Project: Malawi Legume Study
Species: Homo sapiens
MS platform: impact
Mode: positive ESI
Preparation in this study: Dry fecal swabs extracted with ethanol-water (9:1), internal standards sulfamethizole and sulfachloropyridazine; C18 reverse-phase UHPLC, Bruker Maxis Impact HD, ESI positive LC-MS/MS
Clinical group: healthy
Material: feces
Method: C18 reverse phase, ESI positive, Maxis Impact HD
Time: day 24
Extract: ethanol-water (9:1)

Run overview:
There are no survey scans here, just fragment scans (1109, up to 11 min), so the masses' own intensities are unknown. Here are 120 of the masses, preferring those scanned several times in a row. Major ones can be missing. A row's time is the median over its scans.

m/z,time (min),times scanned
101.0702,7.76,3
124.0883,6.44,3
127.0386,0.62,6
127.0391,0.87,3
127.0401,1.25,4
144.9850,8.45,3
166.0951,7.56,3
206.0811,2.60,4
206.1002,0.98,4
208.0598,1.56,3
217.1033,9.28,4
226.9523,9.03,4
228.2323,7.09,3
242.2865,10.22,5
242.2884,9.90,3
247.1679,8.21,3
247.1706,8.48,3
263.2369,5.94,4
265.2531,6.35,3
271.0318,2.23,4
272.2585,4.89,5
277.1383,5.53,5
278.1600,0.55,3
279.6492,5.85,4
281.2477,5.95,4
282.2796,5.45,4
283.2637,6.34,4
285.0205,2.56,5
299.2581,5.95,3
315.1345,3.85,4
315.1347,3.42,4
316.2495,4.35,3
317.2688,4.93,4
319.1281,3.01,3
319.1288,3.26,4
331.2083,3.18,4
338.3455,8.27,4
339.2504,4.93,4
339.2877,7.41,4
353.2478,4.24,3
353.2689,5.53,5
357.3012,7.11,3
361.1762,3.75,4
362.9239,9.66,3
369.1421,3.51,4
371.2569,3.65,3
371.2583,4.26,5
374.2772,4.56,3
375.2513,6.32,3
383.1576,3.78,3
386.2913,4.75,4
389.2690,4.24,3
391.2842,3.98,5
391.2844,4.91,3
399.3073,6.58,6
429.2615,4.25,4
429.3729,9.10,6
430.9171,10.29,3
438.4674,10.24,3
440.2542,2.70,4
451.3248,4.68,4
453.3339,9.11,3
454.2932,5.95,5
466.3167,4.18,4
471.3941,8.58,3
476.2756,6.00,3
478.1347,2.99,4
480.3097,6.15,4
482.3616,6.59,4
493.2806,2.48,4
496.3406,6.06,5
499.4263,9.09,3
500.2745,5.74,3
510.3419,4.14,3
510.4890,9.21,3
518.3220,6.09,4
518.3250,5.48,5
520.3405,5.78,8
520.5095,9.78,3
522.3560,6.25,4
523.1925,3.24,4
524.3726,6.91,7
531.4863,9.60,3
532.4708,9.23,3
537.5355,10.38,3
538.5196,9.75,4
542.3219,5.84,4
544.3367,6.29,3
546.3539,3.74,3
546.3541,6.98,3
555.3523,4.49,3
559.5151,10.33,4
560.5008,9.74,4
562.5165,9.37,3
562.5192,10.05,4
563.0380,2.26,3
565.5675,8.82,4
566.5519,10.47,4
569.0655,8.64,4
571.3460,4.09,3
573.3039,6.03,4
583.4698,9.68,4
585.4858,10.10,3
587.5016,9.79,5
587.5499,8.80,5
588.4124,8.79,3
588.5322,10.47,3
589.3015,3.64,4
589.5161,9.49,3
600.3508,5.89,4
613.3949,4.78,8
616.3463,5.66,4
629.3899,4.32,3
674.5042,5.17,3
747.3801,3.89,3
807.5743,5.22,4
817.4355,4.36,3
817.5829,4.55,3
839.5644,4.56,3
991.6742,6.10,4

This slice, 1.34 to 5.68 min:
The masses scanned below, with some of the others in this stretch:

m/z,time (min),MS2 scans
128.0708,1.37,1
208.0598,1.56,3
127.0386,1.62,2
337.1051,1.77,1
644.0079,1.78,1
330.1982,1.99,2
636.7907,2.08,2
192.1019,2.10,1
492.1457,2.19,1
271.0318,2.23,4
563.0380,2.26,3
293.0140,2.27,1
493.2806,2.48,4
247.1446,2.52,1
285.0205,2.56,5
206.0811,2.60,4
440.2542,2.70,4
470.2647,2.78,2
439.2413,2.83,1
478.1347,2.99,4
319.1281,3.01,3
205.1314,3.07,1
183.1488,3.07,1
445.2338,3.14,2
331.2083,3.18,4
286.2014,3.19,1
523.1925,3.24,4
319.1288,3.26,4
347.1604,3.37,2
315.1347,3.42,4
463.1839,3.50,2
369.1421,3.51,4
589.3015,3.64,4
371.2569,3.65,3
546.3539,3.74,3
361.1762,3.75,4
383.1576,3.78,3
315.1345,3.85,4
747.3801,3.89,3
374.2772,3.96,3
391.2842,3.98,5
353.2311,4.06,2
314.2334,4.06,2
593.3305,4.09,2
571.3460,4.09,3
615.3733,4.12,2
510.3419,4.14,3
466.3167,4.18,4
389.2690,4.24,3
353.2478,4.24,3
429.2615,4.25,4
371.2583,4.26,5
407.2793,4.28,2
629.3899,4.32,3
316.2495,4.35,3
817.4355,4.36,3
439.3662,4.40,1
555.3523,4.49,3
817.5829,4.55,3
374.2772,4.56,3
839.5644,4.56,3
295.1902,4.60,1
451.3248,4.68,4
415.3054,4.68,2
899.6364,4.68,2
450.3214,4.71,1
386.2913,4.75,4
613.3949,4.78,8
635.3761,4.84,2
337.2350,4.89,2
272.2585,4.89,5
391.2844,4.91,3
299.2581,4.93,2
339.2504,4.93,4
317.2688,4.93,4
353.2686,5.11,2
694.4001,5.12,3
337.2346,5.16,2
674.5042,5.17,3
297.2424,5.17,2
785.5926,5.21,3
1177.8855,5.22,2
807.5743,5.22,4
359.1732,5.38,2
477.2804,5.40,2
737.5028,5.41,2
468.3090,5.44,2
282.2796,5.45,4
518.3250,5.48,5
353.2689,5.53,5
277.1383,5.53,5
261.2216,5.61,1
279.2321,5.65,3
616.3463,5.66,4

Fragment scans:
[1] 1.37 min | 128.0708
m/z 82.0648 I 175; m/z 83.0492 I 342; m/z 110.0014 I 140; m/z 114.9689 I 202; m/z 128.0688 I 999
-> Ion formula C6H10NO2+; adduct and structure open. Confidence 1.00.

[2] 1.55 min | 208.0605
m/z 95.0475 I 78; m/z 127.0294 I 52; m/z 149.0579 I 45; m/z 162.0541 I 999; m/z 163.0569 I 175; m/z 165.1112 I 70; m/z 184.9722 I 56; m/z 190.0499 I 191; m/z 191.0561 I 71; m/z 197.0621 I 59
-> Likely formula C10H9NO4 ([M+H]+, ion C10H10NO4+). A better scan would help confirm this. Confidence 0.92.

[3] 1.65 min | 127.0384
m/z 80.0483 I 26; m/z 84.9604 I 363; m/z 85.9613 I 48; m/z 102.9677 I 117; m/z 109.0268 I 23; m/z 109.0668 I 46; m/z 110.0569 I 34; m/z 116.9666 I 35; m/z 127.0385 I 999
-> Likely inorganic or metal-containing ion. Confidence 0.80.

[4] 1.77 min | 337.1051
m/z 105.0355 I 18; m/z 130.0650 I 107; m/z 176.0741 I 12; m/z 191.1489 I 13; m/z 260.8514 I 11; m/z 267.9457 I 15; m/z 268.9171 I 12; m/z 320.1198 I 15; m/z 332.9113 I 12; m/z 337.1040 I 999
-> Ion formula C18H18NaO5+; adduct and structure open. This ion alone may not settle the call.

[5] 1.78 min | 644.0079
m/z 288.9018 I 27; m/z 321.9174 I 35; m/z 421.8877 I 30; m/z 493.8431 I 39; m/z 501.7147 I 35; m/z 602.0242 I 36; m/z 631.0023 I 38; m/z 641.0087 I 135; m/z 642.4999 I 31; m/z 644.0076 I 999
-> Likely inorganic or metal-containing ion. Confidence 0.65.

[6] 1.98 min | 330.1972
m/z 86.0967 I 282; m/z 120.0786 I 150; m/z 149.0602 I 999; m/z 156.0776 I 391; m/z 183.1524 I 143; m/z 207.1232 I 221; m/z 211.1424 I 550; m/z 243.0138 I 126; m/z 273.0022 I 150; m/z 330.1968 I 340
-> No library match. Formula: undetermined. Small ions: 86.0967 C5H12N+. Possible markers: 86.0967 (leucine or isoleucine immonium).

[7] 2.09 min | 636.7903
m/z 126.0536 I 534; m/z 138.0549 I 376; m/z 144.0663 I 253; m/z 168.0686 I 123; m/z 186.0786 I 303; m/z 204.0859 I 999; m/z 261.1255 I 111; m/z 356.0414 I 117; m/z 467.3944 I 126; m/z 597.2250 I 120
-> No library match. Formula: undetermined. Small ions: 138.0549 C7H8NO2+.

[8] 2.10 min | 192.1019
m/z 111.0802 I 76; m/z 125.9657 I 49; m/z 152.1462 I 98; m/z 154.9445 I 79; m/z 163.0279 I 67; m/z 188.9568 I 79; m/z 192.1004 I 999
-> Ion formula probably C11H14NO2+.

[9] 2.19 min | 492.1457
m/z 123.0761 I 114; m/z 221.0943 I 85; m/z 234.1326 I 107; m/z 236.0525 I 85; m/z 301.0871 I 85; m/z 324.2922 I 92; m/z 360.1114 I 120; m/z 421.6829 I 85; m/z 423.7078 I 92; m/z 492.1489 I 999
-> Ion formula probably C21H27NNaO11+. This ion alone may not settle the call.

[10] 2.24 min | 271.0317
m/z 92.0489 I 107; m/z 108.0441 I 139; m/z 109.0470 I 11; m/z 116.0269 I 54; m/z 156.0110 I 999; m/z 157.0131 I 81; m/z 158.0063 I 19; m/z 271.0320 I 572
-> Assigned product ions: 156.0110 C6H6NO2S+, 116.0269 C3H6N3S+, 108.0441 C6H6NO+, 92.0489 C6H6N+. sulfamethizole, C9H10N4O2S2, [M+H]+, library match (level 2). SMILES Cc1nnc(NS(=O)(=O)c2ccc(N)cc2)s1 Stereochemistry is not determined.

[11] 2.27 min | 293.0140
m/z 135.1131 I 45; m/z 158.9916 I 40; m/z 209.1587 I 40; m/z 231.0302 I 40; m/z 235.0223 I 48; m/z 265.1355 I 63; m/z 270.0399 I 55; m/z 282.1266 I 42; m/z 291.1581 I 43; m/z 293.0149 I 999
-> Appears at about the same time as scan 10, and the two masses fit one molecule, C9H10N4O2S2, as [M+H]+ there and [M+Na]+ here. The ion is then C9H10N4NaO2S2+.

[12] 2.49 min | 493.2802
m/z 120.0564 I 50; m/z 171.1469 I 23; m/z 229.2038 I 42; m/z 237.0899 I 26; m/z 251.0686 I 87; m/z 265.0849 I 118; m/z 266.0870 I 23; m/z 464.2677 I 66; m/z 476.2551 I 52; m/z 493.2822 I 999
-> Ion formula C28H37N4O4+; adduct and structure open. A better scan would help confirm this.

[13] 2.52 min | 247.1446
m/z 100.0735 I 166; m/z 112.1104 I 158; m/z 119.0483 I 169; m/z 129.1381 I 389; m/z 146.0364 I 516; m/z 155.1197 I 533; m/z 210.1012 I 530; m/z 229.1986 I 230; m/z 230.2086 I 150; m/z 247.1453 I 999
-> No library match. Formula: undetermined.

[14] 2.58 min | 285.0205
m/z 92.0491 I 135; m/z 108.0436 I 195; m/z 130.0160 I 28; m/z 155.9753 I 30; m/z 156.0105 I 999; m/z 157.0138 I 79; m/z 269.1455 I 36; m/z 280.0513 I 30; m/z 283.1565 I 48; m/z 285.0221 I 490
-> Likely Sulfachloropyridazine, Nc1ccc(S(=O)(=O)Nc2ccc(Cl)nn2)cc1 (C10H9ClN4O2S, [M+H]+). Confidence 0.87.
Ranked candidates for C10H9ClN4O2S [M+H]+:
  Sulfachloropyridazine, Nc1ccc(S(=O)(=O)Nc2ccc(Cl)nn2)cc1, p=0.87
  Sulfaclozine, Nc1ccc(S(=O)(=O)Nc2cncc(Cl)n2)cc1, p=0.04
  other, p=0.09

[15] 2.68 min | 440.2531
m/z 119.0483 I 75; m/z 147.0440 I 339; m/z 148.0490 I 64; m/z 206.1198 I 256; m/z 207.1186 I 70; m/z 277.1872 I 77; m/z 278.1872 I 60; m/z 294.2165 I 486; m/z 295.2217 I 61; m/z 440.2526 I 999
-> Likely formula C25H33N3O4 ([M+H]+, ion C25H34N3O4+). A better scan would help confirm this. Confidence 0.90.
Ranked candidates for C25H33N3O4 [M+H]+:
  O=C(C=Cc1ccc(O)cc1)NCCCCNCCCNC(=O)CCc1ccc(O)cc1 (in silico), p=0.11
  NCCCCN(CCCNC(=O)CCc1ccc(O)cc1)C(=O)C=Cc1ccc(O)cc1 (in silico), p=0.06
  NCCCNCCCCN(C(=O)C=Cc1ccc(O)cc1)C(=O)CCc1ccc(O)cc1 (in silico), p=0.03
  other, p=0.80

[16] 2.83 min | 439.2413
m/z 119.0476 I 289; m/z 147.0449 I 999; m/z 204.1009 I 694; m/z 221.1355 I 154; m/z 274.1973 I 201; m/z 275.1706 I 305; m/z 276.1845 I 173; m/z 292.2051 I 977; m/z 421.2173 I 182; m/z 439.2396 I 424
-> Ion formula probably C25H32N3O4+. The selected precursor is its M+1 isotope peak.

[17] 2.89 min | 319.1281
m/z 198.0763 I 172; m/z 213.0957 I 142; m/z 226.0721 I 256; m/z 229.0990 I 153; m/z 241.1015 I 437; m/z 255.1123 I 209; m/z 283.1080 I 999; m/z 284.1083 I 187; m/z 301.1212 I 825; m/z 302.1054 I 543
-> Ion formula C16H19N2O5+; adduct and structure open. A better scan would help confirm this.

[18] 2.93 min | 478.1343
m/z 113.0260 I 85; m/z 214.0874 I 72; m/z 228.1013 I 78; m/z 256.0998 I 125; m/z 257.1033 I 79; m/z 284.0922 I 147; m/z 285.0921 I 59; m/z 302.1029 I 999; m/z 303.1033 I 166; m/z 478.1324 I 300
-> Ion formula probably C22H24NO11+. Confidence 0.54.

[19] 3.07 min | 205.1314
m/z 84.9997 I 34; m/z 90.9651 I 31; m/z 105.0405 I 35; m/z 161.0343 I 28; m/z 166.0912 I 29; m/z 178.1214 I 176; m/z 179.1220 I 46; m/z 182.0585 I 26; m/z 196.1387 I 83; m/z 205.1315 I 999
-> Ion formula C10H18N2NaO+; adduct and structure open. A better scan would help confirm this.

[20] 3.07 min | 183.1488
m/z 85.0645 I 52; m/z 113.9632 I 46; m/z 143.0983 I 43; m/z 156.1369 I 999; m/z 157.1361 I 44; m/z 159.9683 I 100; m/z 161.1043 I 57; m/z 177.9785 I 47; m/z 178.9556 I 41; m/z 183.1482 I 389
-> Ion formula C10H19N2O+; adduct and structure open. A better scan would help confirm this.

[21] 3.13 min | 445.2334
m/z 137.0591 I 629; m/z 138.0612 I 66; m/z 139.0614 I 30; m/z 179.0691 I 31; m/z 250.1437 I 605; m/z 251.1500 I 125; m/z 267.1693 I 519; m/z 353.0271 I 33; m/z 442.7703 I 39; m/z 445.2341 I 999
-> Fragments: 250.1437 C14H20NO3+, 137.0591 C8H9O2+. [M+H]+ of C24H32N2O6; best candidate, uncertain: JBIR-94, COc1cc(CCC(=O)NCCCCNC(=O)CCc2ccc(O)c(OC)c2)ccc1O. Confidence 0.64.
Ranked candidates for C24H32N2O6 [M+H]+:
  JBIR-94, COc1cc(CCC(=O)NCCCCNC(=O)CCc2ccc(O)c(OC)c2)ccc1O, p=0.64
  other, p=0.36

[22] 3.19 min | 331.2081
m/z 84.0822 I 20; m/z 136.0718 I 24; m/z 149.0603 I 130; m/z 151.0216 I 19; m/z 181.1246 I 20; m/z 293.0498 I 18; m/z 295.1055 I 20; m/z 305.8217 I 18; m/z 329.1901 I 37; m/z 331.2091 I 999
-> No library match. Formula: undetermined.

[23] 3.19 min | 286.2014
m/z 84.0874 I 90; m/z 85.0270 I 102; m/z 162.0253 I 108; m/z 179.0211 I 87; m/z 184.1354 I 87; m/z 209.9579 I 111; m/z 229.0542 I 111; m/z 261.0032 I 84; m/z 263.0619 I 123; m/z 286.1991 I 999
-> Ion formula C15H28NO4+; adduct and structure open. A better scan would help confirm this.

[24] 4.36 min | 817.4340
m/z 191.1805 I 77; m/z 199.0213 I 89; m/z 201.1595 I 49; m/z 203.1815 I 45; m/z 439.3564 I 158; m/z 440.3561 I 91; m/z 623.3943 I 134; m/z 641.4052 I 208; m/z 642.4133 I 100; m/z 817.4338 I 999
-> Fragments: 641.4052 C38H57O8+, 623.3943 C38H55O7+, 439.3564 C30H47O2+, 199.0213 C6H8NaO6+. [M+Na]+ of C42H66O14; a weak lead is Wedelin, CC1(C)CCC2(C(=O)OC3OC(CO)C(O)C(O)C3O)CCC3(C)C(=CCC4C5(C)CCC(OC6OC(C(=O)O)C(O)C(O)C6O)C(C)(C)C5CCC43C)C2C1 or something close to it. Confidence 0.61.
Ranked candidates for C42H66O14 [M+Na]+:
  Wedelin, CC1(C)CCC2(C(=O)OC3OC(CO)C(O)C(O)C3O)CCC3(C)C(=CCC4C5(C)CCC(OC6OC(C(=O)O)C(O)C(O)C6O)C(C)(C)C5CCC43C)C2C1, p=0.37
  CC1CCC2(C(=O)OC3OC(CO)C(O)C(O)C3O)CCC3(C)C(=CCC4C5(C)CCC(OC6OC(C(=O)O)C(O)C(O)C6O)C(C)(C)C5CCC43C)C2C1C, p=0.09
  other, p=0.54

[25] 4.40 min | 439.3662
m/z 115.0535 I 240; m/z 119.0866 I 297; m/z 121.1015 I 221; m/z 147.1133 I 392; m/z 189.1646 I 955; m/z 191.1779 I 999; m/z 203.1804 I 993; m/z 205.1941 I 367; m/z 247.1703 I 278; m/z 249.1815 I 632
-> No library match. Formula: undetermined. Small ions: 121.1015 C9H13+, 115.0535 C9H7+.

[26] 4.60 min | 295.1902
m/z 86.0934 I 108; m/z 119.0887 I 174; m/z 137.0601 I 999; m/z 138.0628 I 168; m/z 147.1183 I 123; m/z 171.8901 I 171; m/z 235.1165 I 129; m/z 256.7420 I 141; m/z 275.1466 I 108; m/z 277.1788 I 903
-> Ion formula C17H27O4+; adduct and structure open. Confidence 0.97.

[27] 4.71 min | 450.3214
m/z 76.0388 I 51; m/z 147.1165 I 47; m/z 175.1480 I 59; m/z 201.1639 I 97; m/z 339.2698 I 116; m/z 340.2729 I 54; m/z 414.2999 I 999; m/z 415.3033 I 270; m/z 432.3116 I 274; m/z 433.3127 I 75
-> Ion formula C26H44NO5+; adduct and structure open. Possibly formed in the source. Confidence 1.00.

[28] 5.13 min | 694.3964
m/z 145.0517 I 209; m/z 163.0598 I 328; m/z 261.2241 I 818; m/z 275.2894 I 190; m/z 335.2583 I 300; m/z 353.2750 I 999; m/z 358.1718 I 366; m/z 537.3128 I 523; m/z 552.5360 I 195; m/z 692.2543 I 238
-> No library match. Formula: undetermined. Small ions: 163.0598 C6H11O5+. Possible markers: 163.0598 (hexose oxonium).

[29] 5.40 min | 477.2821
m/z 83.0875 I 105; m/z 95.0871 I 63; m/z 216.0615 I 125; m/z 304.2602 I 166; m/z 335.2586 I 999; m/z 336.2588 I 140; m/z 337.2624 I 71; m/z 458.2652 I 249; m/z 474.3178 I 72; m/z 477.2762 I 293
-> Ion formula probably C25H42NaO7+. Confidence 0.52.

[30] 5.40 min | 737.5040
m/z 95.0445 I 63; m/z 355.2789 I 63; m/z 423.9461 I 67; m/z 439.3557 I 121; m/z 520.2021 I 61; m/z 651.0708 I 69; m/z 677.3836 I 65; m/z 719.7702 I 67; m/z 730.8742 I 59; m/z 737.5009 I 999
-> Ion formula probably C36H74NaO13+. This ion alone may not settle the call.

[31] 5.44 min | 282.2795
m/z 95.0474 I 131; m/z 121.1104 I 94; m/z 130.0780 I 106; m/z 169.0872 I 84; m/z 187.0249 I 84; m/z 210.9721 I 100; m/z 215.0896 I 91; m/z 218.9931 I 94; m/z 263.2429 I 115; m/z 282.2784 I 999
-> Ion formula C18H36NO+; adduct and structure open. A better scan would help confirm this.

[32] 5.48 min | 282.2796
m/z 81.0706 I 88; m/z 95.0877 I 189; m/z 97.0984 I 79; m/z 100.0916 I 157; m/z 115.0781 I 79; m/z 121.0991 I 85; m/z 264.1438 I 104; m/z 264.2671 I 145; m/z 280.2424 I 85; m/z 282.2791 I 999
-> Ion formula C18H36NO+; adduct and structure open. A better scan would help confirm this.

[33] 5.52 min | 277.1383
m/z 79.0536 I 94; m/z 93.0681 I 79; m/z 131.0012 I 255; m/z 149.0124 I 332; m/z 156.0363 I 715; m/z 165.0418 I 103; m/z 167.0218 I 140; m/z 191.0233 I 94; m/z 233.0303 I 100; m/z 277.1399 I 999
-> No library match. Formula: undetermined. Small ions: 79.0536 C6H7+.

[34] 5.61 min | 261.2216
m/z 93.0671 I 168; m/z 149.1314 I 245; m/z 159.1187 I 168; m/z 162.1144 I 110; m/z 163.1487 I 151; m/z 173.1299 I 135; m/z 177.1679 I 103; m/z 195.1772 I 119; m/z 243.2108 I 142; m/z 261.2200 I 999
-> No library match. Formula: undetermined. Mass differences fit H2O to 243.2108.

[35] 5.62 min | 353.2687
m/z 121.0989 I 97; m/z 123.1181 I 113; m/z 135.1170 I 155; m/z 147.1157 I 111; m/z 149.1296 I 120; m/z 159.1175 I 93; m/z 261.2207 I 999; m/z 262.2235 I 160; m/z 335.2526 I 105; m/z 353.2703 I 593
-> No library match. Tentative formulas, best first: C21H37O4+, score 0.35. Small ions: 135.1170 C10H15+.

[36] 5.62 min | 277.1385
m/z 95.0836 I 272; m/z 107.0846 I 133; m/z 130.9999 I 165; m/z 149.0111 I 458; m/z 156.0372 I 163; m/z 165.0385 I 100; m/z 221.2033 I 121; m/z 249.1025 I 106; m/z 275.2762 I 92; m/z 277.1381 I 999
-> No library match. Formula: undetermined.

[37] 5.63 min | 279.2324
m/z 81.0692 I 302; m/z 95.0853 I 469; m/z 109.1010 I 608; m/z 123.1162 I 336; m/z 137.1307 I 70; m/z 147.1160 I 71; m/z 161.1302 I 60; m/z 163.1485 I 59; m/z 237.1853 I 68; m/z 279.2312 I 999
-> Likely the lipid FA 18:3 (C18H30O2, [M+H]+). Confidence 0.79.

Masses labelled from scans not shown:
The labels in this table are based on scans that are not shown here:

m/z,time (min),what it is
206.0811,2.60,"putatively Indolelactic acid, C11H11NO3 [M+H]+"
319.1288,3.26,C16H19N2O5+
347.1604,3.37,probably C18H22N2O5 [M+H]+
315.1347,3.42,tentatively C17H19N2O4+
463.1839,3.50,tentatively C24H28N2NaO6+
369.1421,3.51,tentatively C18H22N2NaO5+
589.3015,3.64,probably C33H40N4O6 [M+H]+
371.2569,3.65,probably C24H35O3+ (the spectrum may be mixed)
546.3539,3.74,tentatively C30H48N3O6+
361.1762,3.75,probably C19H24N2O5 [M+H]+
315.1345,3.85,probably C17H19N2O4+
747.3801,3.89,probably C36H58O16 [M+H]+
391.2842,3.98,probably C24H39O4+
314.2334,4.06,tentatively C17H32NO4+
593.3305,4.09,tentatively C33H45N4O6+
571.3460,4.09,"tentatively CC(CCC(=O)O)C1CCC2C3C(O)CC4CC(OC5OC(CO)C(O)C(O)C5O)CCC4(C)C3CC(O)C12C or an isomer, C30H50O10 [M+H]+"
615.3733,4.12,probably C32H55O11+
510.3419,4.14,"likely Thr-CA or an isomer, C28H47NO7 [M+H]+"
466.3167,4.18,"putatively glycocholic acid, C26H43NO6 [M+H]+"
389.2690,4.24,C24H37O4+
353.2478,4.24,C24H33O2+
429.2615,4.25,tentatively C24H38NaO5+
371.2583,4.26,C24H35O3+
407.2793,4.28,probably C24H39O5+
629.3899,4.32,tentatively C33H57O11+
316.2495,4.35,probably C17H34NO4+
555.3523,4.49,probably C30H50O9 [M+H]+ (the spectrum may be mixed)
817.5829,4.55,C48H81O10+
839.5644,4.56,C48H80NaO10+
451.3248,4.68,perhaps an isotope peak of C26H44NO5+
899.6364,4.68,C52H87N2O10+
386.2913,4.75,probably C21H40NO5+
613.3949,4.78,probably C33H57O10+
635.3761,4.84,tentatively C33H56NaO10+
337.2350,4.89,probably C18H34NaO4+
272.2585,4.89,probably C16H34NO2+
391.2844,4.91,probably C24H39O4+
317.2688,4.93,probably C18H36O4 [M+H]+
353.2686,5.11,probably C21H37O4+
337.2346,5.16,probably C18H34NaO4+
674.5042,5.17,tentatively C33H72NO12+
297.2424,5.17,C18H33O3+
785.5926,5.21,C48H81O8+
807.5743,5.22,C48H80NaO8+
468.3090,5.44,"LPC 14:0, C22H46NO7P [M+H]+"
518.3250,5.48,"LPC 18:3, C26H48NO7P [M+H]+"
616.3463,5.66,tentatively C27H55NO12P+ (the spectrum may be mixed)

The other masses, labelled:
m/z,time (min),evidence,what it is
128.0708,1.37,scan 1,C6H10NO2+
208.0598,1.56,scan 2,probably C10H9NO4 [M+H]+
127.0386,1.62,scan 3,probably an inorganic or metal-containing ion
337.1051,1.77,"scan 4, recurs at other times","probably C18H18NaO5+ (perhaps background, or a peak's tail)"
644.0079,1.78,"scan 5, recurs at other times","probably an inorganic or metal-containing ion (perhaps background, or a peak's tail)"
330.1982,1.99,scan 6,unassigned
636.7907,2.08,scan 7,unassigned
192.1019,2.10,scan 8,tentatively C11H14NO2+
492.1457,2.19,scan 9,tentatively C21H27NNaO11+
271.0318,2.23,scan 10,"putatively sulfamethizole, C9H10N4O2S2 [M+H]+, often an added standard"
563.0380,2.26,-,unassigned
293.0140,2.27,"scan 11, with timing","probably [M+Na]+ of the molecule that gives 271.0318 (putatively sulfamethizole), often an added standard"
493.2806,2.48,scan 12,probably C28H37N4O4+
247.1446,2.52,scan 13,unassigned
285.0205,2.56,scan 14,"likely Sulfachloropyridazine, C10H9ClN4O2S [M+H]+, often an added standard"
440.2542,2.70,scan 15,probably C25H33N3O4 [M+H]+
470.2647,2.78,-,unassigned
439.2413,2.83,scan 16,perhaps an isotope peak of C25H32N3O4+
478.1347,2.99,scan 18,tentatively C22H24NO11+
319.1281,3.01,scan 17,probably C16H19N2O5+
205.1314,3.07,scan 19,probably C10H18N2NaO+
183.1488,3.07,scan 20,probably C10H19N2O+
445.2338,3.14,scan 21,"tentatively JBIR-94, C24H32N2O6 [M+H]+"
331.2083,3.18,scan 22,unassigned
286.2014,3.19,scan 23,probably C15H28NO4+
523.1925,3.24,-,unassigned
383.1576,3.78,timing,probably [M+Na]+ of the molecule that gives 361.1762 (C19H24N2O5)
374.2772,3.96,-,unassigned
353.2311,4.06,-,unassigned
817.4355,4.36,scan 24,"tentatively Wedelin or an isomer, C42H66O14 [M+Na]+"
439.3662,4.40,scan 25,unassigned
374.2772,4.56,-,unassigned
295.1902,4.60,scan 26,C17H27O4+
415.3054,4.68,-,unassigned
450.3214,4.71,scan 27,C26H44NO5+
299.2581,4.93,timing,probably [M+H-H2O]+ of the molecule that gives 317.2688 (C18H36O4)
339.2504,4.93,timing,probably [M+Na]+ of the molecule that gives 317.2688 (C18H36O4)
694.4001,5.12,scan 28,unassigned
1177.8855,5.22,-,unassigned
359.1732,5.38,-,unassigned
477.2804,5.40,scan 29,tentatively C25H42NaO7+
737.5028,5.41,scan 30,tentatively C36H74NaO13+
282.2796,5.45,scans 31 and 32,probably C18H36NO+
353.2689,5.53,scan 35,unassigned
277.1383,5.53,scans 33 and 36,unassigned
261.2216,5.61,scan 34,unassigned
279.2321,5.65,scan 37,"likely FA 18:3, C18H30O2 [M+H]+"

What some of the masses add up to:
- At 2.23 min, 2 masses probably come from one molecule, putatively sulfamethizole (C9H10N4O2S2), often an added standard: 271.0318 [M+H]+ and 293.0140 [M+Na]+.
- At 3.75 min, 2 masses probably come from one molecule, C19H24N2O5: 361.1762 [M+H]+ and 383.1576 [M+Na]+.
- At 4.93 min, 3 masses probably come from one molecule, C18H36O4: 317.2688 [M+H]+, 339.2504 [M+Na]+ and 299.2581 [M+H-H2O]+.